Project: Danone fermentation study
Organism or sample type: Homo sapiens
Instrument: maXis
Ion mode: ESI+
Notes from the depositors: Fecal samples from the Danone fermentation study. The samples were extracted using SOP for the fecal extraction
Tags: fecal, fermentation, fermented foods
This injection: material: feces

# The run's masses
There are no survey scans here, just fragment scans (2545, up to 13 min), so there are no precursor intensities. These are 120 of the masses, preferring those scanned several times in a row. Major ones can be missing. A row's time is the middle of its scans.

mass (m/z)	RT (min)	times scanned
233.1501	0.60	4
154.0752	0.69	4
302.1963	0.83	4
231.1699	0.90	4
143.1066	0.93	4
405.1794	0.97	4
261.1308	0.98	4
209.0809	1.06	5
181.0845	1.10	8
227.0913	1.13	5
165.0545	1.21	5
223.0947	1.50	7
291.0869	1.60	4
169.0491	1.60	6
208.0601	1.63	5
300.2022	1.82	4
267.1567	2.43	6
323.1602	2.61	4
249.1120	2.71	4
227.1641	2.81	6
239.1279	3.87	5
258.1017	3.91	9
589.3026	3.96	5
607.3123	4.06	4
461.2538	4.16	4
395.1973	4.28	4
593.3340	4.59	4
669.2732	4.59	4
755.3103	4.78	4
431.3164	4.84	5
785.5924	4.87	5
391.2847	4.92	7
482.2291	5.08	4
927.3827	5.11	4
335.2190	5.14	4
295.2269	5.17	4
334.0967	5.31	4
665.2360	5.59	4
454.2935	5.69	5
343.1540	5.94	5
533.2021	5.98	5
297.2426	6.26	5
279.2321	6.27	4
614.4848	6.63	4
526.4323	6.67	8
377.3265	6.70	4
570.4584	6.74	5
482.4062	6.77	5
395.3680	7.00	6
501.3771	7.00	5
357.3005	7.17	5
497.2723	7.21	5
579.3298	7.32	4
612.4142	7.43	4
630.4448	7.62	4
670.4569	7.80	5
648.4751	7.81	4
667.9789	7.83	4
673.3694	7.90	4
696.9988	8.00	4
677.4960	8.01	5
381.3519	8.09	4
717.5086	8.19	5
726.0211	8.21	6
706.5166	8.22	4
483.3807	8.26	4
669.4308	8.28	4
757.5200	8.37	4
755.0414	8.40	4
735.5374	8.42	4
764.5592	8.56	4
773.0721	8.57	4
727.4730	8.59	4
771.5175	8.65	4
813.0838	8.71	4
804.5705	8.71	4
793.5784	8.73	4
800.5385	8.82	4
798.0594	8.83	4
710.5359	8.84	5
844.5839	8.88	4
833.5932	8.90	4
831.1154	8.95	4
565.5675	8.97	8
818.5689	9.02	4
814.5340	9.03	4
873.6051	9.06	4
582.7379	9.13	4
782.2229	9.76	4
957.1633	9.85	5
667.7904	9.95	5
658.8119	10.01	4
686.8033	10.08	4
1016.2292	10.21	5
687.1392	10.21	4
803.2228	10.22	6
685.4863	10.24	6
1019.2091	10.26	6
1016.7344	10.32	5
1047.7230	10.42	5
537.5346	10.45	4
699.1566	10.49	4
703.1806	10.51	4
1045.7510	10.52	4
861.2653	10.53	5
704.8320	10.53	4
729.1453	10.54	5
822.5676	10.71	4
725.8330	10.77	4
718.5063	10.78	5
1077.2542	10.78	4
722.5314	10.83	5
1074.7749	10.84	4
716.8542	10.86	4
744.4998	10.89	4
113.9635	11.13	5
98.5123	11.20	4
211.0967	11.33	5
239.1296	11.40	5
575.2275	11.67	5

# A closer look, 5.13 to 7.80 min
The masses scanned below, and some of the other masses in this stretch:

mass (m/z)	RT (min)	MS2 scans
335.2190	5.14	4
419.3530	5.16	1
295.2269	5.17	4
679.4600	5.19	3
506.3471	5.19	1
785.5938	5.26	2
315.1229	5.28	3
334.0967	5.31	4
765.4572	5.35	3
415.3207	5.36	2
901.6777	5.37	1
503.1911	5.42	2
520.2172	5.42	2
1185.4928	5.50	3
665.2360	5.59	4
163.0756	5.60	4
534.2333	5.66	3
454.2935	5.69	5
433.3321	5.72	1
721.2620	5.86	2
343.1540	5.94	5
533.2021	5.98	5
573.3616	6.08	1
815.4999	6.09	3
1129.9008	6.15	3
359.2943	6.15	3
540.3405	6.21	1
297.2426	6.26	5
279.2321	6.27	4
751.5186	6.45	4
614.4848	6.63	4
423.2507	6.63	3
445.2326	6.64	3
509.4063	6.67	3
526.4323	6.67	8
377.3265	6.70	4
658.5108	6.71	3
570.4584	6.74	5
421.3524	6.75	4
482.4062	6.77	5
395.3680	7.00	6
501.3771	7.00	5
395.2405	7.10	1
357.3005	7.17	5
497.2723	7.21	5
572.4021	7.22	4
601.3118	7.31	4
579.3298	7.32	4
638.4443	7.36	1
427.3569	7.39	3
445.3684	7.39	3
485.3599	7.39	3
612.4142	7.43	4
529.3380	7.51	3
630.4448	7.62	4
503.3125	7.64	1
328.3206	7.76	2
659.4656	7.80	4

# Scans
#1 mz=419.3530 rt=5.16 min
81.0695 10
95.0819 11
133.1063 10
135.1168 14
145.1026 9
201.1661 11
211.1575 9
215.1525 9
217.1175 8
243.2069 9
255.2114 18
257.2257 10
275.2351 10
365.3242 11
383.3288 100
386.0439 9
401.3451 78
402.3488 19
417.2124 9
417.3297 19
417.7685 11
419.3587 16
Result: Best ion formula, uncertain: C27H47O3+.

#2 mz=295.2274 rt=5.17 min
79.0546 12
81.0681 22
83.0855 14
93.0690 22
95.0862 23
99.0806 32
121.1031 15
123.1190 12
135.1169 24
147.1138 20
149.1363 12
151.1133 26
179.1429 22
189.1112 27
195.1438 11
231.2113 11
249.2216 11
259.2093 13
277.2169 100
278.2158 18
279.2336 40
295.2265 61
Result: Ion formula C18H31O3+; adduct and structure open.
Annotated peaks:
  79.0546: C6H7+
  83.0855: C6H11+
  93.0690: C7H9+
  95.0862: C7H11+
  99.0806: C6H11O+
  135.1169: C10H15+
  179.1429: C12H19O+
  231.2113: C17H27+ loss of CH2O2 + H2O
  249.2216: C17H29O+ loss of CH2O2
  277.2169: C18H29O2+ loss of H2O

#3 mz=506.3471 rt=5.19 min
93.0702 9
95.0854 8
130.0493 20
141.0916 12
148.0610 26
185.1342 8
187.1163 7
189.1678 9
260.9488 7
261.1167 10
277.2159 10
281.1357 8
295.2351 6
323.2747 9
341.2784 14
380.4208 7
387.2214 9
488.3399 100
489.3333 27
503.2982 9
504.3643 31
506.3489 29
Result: Likely formula C29H47NO6 ([M+H]+, ion C29H48NO6+).

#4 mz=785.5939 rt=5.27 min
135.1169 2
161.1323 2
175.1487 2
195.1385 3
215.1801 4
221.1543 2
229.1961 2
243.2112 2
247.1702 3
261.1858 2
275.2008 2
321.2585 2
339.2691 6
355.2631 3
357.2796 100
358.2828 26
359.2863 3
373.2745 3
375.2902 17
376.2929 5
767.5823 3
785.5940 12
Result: Ion formula C48H81O8+; adduct and structure open. Class: Steroids and steroid derivatives.
Annotated peaks:
  339.2691: C24H35O+
  357.2796: C24H37O2+
  375.2902: C24H39O3+
  785.5940: precursor

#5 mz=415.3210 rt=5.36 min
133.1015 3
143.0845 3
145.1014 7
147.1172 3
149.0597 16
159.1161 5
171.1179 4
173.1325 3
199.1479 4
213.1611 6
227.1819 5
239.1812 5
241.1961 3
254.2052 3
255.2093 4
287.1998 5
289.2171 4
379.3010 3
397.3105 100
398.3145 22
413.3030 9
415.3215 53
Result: Ion formula C27H43O3+; adduct and structure open. Class: Steroids and steroid derivatives.
Annotated peaks:
  145.1014: C11H13+
  149.0597: C9H9O2+
  159.1161: C12H15+
  199.1479: C15H19+
  287.1998: C19H27O2+
  289.2171: C19H29O2+
  397.3105: C27H41O2+ loss of H2O
  415.3215: precursor

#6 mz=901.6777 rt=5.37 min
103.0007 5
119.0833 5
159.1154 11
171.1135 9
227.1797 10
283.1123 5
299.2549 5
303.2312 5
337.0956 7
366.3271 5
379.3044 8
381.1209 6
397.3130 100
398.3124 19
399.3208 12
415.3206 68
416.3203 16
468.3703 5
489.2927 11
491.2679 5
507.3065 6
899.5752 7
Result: Best ion formula, uncertain: C54H93O10+.

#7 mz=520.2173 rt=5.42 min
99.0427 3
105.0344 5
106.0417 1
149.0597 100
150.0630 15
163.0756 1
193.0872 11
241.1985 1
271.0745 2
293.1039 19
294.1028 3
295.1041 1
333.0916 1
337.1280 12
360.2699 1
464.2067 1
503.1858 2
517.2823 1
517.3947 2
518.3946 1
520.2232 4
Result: Likely formula C26H30O10 ([M+NH4]+, ion C26H34NO10+). Class: Benzene and substituted derivatives.
Annotated peaks:
  105.0344: C7H5O+
  149.0597: C9H9O2+
  293.1039: C18H15NO3+•
  337.1280: C17H21O7+
  520.2232: precursor
Structure candidates for C26H30O10 [M+NH4]+, most likely first:
  O=C(CCC(=O)OCCOCCOC(=O)c1ccccc1)OCCOCCOC(=O)c1ccccc1 (in silico): 0.23
  not listed: 0.77

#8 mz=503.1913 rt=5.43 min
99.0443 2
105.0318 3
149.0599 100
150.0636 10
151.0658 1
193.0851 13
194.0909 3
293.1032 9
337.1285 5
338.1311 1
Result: Comes out with scan 7, and together they fit one molecule, C26H30O10, as [M+NH4]+ there and [M+H]+ here. So this ion is probably C26H31O10+.
Annotated peaks:
  149.0599: C9H9O2+
  193.0851: C11H13O3+
  337.1285: C17H21O7+
Structure candidates for C26H30O10 [M+H]+, most likely first:
  O=C(CCC(=O)OCCOCCOC(=O)c1ccccc1)OCCOCCOC(=O)c1ccccc1 (in silico): 0.22
  not listed: 0.78

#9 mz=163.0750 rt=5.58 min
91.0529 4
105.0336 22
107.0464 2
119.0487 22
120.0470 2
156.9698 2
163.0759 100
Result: Ion formula C10H11O2+; adduct and structure open.
Annotated peaks:
  105.0336: C7H5O+ loss of C3H6O
  119.0487: C8H7O+ loss of C2H4O
  163.0759: precursor

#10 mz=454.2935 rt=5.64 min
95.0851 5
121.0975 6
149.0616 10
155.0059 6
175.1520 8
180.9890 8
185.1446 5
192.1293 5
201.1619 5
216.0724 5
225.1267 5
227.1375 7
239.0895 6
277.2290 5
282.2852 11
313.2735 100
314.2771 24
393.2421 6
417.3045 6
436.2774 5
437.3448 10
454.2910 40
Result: Fragments are those of a lysophosphatidylethanolamine. Mass fits LPE 16:0, C21H44NO7P, as [M+H]+.
Annotated peaks:
  95.0851: C7H11+
  180.9890: C4H6O6P+
  225.1267: C16H17O+
  313.2735: C19H37O3+
  454.2910: precursor

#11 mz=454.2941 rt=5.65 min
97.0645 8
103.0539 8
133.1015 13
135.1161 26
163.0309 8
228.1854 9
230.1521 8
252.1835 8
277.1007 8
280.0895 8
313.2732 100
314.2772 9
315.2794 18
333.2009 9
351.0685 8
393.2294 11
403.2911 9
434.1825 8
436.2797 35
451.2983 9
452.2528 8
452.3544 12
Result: Fragments are those of a lysophosphatidylethanolamine. Mass fits LPE 16:0, C21H44NO7P, as [M+H]+.
Annotated peaks:
  97.0645: C6H9O+
  103.0539: C8H7+
  133.1015: C10H13+
  135.1161: C10H15+
  313.2732: C19H37O3+

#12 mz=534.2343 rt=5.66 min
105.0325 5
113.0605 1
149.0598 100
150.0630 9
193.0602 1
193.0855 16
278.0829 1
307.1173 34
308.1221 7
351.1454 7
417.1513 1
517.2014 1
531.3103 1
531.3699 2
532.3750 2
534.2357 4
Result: Likely formula C27H32O10 ([M+NH4]+, ion C27H36NO10+). Class: Benzene and substituted derivatives.
Annotated peaks:
  105.0325: C7H5O+
  149.0598: C9H9O2+
  193.0855: C11H13O3+
  307.1173: C16H19O6+
  534.2357: precursor
Structure candidates for C27H32O10 [M+NH4]+, most likely first:
  O=C(CCCC(=O)OCCOCCOC(=O)c1ccccc1)OCCOCCOC(=O)c1ccccc1 (in silico): 0.20
  not listed: 0.80

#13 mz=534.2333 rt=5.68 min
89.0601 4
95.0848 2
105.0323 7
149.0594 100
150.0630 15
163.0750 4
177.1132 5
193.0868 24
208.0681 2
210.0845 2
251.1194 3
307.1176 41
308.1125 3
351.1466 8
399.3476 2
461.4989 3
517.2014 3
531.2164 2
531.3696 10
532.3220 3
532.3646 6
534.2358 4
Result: Likely formula C27H32O10 ([M+NH4]+, ion C27H36NO10+). Class: Benzene and substituted derivatives.
Annotated peaks:
  89.0601: C4H9O2+
  149.0594: C9H9O2+
  177.1132: C8H17O4+
  193.0868: C11H13O3+
  307.1176: C16H19O6+
  534.2358: precursor
Structure candidates for C27H32O10 [M+NH4]+, most likely first:
  O=C(CCCC(=O)OCCOCCOC(=O)c1ccccc1)OCCOCCOC(=O)c1ccccc1 (in silico): 0.20
  not listed: 0.80

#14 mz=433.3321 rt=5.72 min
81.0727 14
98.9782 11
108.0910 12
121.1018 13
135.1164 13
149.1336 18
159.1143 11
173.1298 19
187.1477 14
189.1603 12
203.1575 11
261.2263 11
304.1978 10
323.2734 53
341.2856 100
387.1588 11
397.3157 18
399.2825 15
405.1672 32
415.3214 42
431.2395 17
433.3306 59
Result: Ion formula C27H45O4+; adduct and structure open.

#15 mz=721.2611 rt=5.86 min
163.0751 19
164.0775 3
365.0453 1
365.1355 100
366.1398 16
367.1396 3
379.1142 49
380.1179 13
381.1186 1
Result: Tentative formulas, best first: C37H41N2O13+, score 0.31; C40H42NaO11+, score 0.17.

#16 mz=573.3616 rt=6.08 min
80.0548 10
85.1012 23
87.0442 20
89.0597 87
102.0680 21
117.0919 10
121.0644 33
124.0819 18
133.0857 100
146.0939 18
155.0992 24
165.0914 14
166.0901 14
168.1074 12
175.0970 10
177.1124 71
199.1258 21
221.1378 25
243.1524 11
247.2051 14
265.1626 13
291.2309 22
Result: Likely formula C30H52O10 ([M+H]+, ion C30H53O10+).
Annotated peaks:
  85.1012: C6H13+
  87.0442: C4H7O2+
  89.0597: C4H9O2+
  117.0919: C6H13O2+
  121.0644: C8H9O+
  133.0857: C6H13O3+
  165.0914: C10H13O2+
  175.0970: C8H15O4+
  177.1124: C8H17O4+
  221.1378: C10H21O5+
  247.2051: C17H27O+

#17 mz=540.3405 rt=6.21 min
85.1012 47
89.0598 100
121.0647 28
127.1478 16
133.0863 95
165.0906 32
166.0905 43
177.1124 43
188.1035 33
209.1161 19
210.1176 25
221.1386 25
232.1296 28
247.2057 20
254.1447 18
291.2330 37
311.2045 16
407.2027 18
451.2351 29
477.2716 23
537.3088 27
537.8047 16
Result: Fragments with one fitting formula: 133.0863 C6H13O3+, 127.1478 C9H19+, 121.0647 C8H9O+, 89.0598 C4H9O2+, 85.1012 C6H13+.

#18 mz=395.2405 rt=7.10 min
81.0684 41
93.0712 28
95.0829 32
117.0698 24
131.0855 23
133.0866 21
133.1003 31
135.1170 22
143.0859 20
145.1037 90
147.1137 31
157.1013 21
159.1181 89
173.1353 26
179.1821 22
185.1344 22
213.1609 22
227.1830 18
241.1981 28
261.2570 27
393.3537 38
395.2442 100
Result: Best ion formula, uncertain: C20H36NaO6+. This scan alone may not settle the call.

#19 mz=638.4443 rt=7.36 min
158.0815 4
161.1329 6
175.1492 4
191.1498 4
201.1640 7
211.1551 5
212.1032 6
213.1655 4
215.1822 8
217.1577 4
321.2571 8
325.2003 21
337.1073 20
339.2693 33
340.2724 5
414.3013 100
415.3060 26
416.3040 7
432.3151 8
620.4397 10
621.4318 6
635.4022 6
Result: Best ion formula, uncertain: C39H60NO6+.
Annotated peaks:
  158.0815: C7H12NO3+
  161.1329: C12H17+
  175.1492: C13H19+
  201.1640: C15H21+
  321.2571: C24H33+
  325.2003: C18H29O5+
  337.1073: C20H17O5+
  339.2693: C24H35O+
  414.3013: C26H40NO3+
Structure candidates for C39H59NO6 [M+H]+, most likely first:
  CC(C)Cc1ccc(C(C)C(=O)OC2CCC3(C)C(C2)CC(O)C2C3CCC3(C)C(C(C)CCC(=O)NCC(=O)O)CCC23)cc1 (in silico): 0.14
  CC(C)Cc1ccc(C(C)C(=O)OC2CC3CC(O)CCC3(C)C3CCC4(C)C(C(C)CCC(=O)NCC(=O)O)CCC4C23)cc1 (in silico): 0.04
  not listed: 0.82

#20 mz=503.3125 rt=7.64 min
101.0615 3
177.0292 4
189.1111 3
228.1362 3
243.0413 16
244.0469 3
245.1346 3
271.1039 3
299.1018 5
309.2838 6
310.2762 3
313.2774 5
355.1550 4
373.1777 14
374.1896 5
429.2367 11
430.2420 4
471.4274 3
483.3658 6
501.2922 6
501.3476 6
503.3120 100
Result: No confident match or formula.

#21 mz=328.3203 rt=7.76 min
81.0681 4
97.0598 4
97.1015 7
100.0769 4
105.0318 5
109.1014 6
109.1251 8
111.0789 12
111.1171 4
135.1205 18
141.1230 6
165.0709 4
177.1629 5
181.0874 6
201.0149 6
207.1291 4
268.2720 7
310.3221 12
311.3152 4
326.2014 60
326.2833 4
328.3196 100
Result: Ion formula C20H42NO2+; adduct and structure open. This scan alone may not settle the call.

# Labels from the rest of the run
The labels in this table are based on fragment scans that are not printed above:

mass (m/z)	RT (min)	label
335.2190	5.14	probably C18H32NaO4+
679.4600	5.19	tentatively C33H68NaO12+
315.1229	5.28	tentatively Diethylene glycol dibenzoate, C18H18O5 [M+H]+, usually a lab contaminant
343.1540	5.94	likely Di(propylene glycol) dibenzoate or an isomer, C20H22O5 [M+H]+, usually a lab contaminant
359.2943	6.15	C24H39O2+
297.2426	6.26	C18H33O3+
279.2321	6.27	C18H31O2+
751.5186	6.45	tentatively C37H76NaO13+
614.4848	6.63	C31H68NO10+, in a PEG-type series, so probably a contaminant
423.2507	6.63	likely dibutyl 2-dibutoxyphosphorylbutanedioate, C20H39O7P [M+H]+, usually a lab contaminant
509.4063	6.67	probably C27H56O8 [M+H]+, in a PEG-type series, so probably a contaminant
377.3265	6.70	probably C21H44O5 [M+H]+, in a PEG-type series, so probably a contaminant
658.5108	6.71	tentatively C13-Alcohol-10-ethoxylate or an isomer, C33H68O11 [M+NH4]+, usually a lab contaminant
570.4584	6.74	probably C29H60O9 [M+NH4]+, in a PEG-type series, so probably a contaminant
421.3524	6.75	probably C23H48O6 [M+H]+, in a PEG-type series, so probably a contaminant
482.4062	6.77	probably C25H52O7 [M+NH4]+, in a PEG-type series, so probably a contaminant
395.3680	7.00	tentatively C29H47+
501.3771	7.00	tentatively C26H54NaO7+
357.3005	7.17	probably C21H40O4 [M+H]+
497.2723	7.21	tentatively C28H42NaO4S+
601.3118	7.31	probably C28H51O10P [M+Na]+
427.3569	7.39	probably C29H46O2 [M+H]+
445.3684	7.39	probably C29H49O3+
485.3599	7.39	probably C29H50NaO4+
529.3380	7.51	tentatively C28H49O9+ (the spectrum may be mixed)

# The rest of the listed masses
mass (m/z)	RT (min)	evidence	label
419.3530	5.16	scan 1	tentatively C27H47O3+
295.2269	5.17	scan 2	C18H31O3+
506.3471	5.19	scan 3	probably C29H47NO6 [M+H]+
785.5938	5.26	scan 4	C48H81O8+
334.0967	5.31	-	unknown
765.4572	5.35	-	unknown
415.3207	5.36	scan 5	C27H43O3+
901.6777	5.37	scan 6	tentatively C54H93O10+
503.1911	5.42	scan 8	probably C26H30O10 [M+H]+
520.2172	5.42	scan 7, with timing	probably [M+NH4]+ of the molecule that gives 503.1911 (C26H30O10)
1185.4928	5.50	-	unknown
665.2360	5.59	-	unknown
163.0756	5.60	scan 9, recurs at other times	C10H11O2+ (perhaps background, or a peak's tail)
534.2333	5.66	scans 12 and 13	probably C27H32O10 [M+NH4]+
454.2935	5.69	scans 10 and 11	LPE 16:0, C21H44NO7P [M+H]+
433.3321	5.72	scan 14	probably C27H45O4+
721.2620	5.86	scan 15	unknown
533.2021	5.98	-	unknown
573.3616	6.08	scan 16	probably C30H52O10 [M+H]+, in a PEG-type series, so probably a contaminant
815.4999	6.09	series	probably an ethoxylated polymer, one of a series with steps of C2H4O
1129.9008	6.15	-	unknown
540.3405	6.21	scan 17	unknown
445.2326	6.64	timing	probably [M+Na]+ of the molecule that gives 423.2507 (likely dibutyl 2-dibutoxyphosphorylbutanedioate), usually a lab contaminant
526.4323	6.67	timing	probably [M+NH4]+ of the molecule that gives 509.4063 (C27H56O8), in a PEG-type series, so probably a contaminant
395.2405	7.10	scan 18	tentatively C20H36NaO6+
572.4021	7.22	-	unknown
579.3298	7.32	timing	probably [M+H]+ of the molecule that gives 601.3118 (C28H51O10P)
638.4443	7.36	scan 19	tentatively C39H60NO6+
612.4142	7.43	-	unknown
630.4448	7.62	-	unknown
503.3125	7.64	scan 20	unknown
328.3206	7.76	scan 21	probably C20H42NO2+
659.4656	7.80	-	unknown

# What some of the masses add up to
- At 5.42 min, 2 masses probably come from one molecule, C26H30O10: 503.1911 [M+H]+ and 520.2172 [M+NH4]+.
- At 6.63 min, 2 masses probably come from one molecule, likely dibutyl 2-dibutoxyphosphorylbutanedioate (C20H39O7P), usually a lab contaminant: 423.2507 [M+H]+ and 445.2326 [M+Na]+.
- At 6.67 min, 2 masses probably come from one molecule, C27H56O8, in a PEG-type series, so probably a contaminant: 509.4063 [M+H]+ and 526.4323 [M+NH4]+.
- At 7.31 min, 2 masses probably come from one molecule, C28H51O10P: 601.3118 [M+Na]+ and 579.3298 [M+H]+.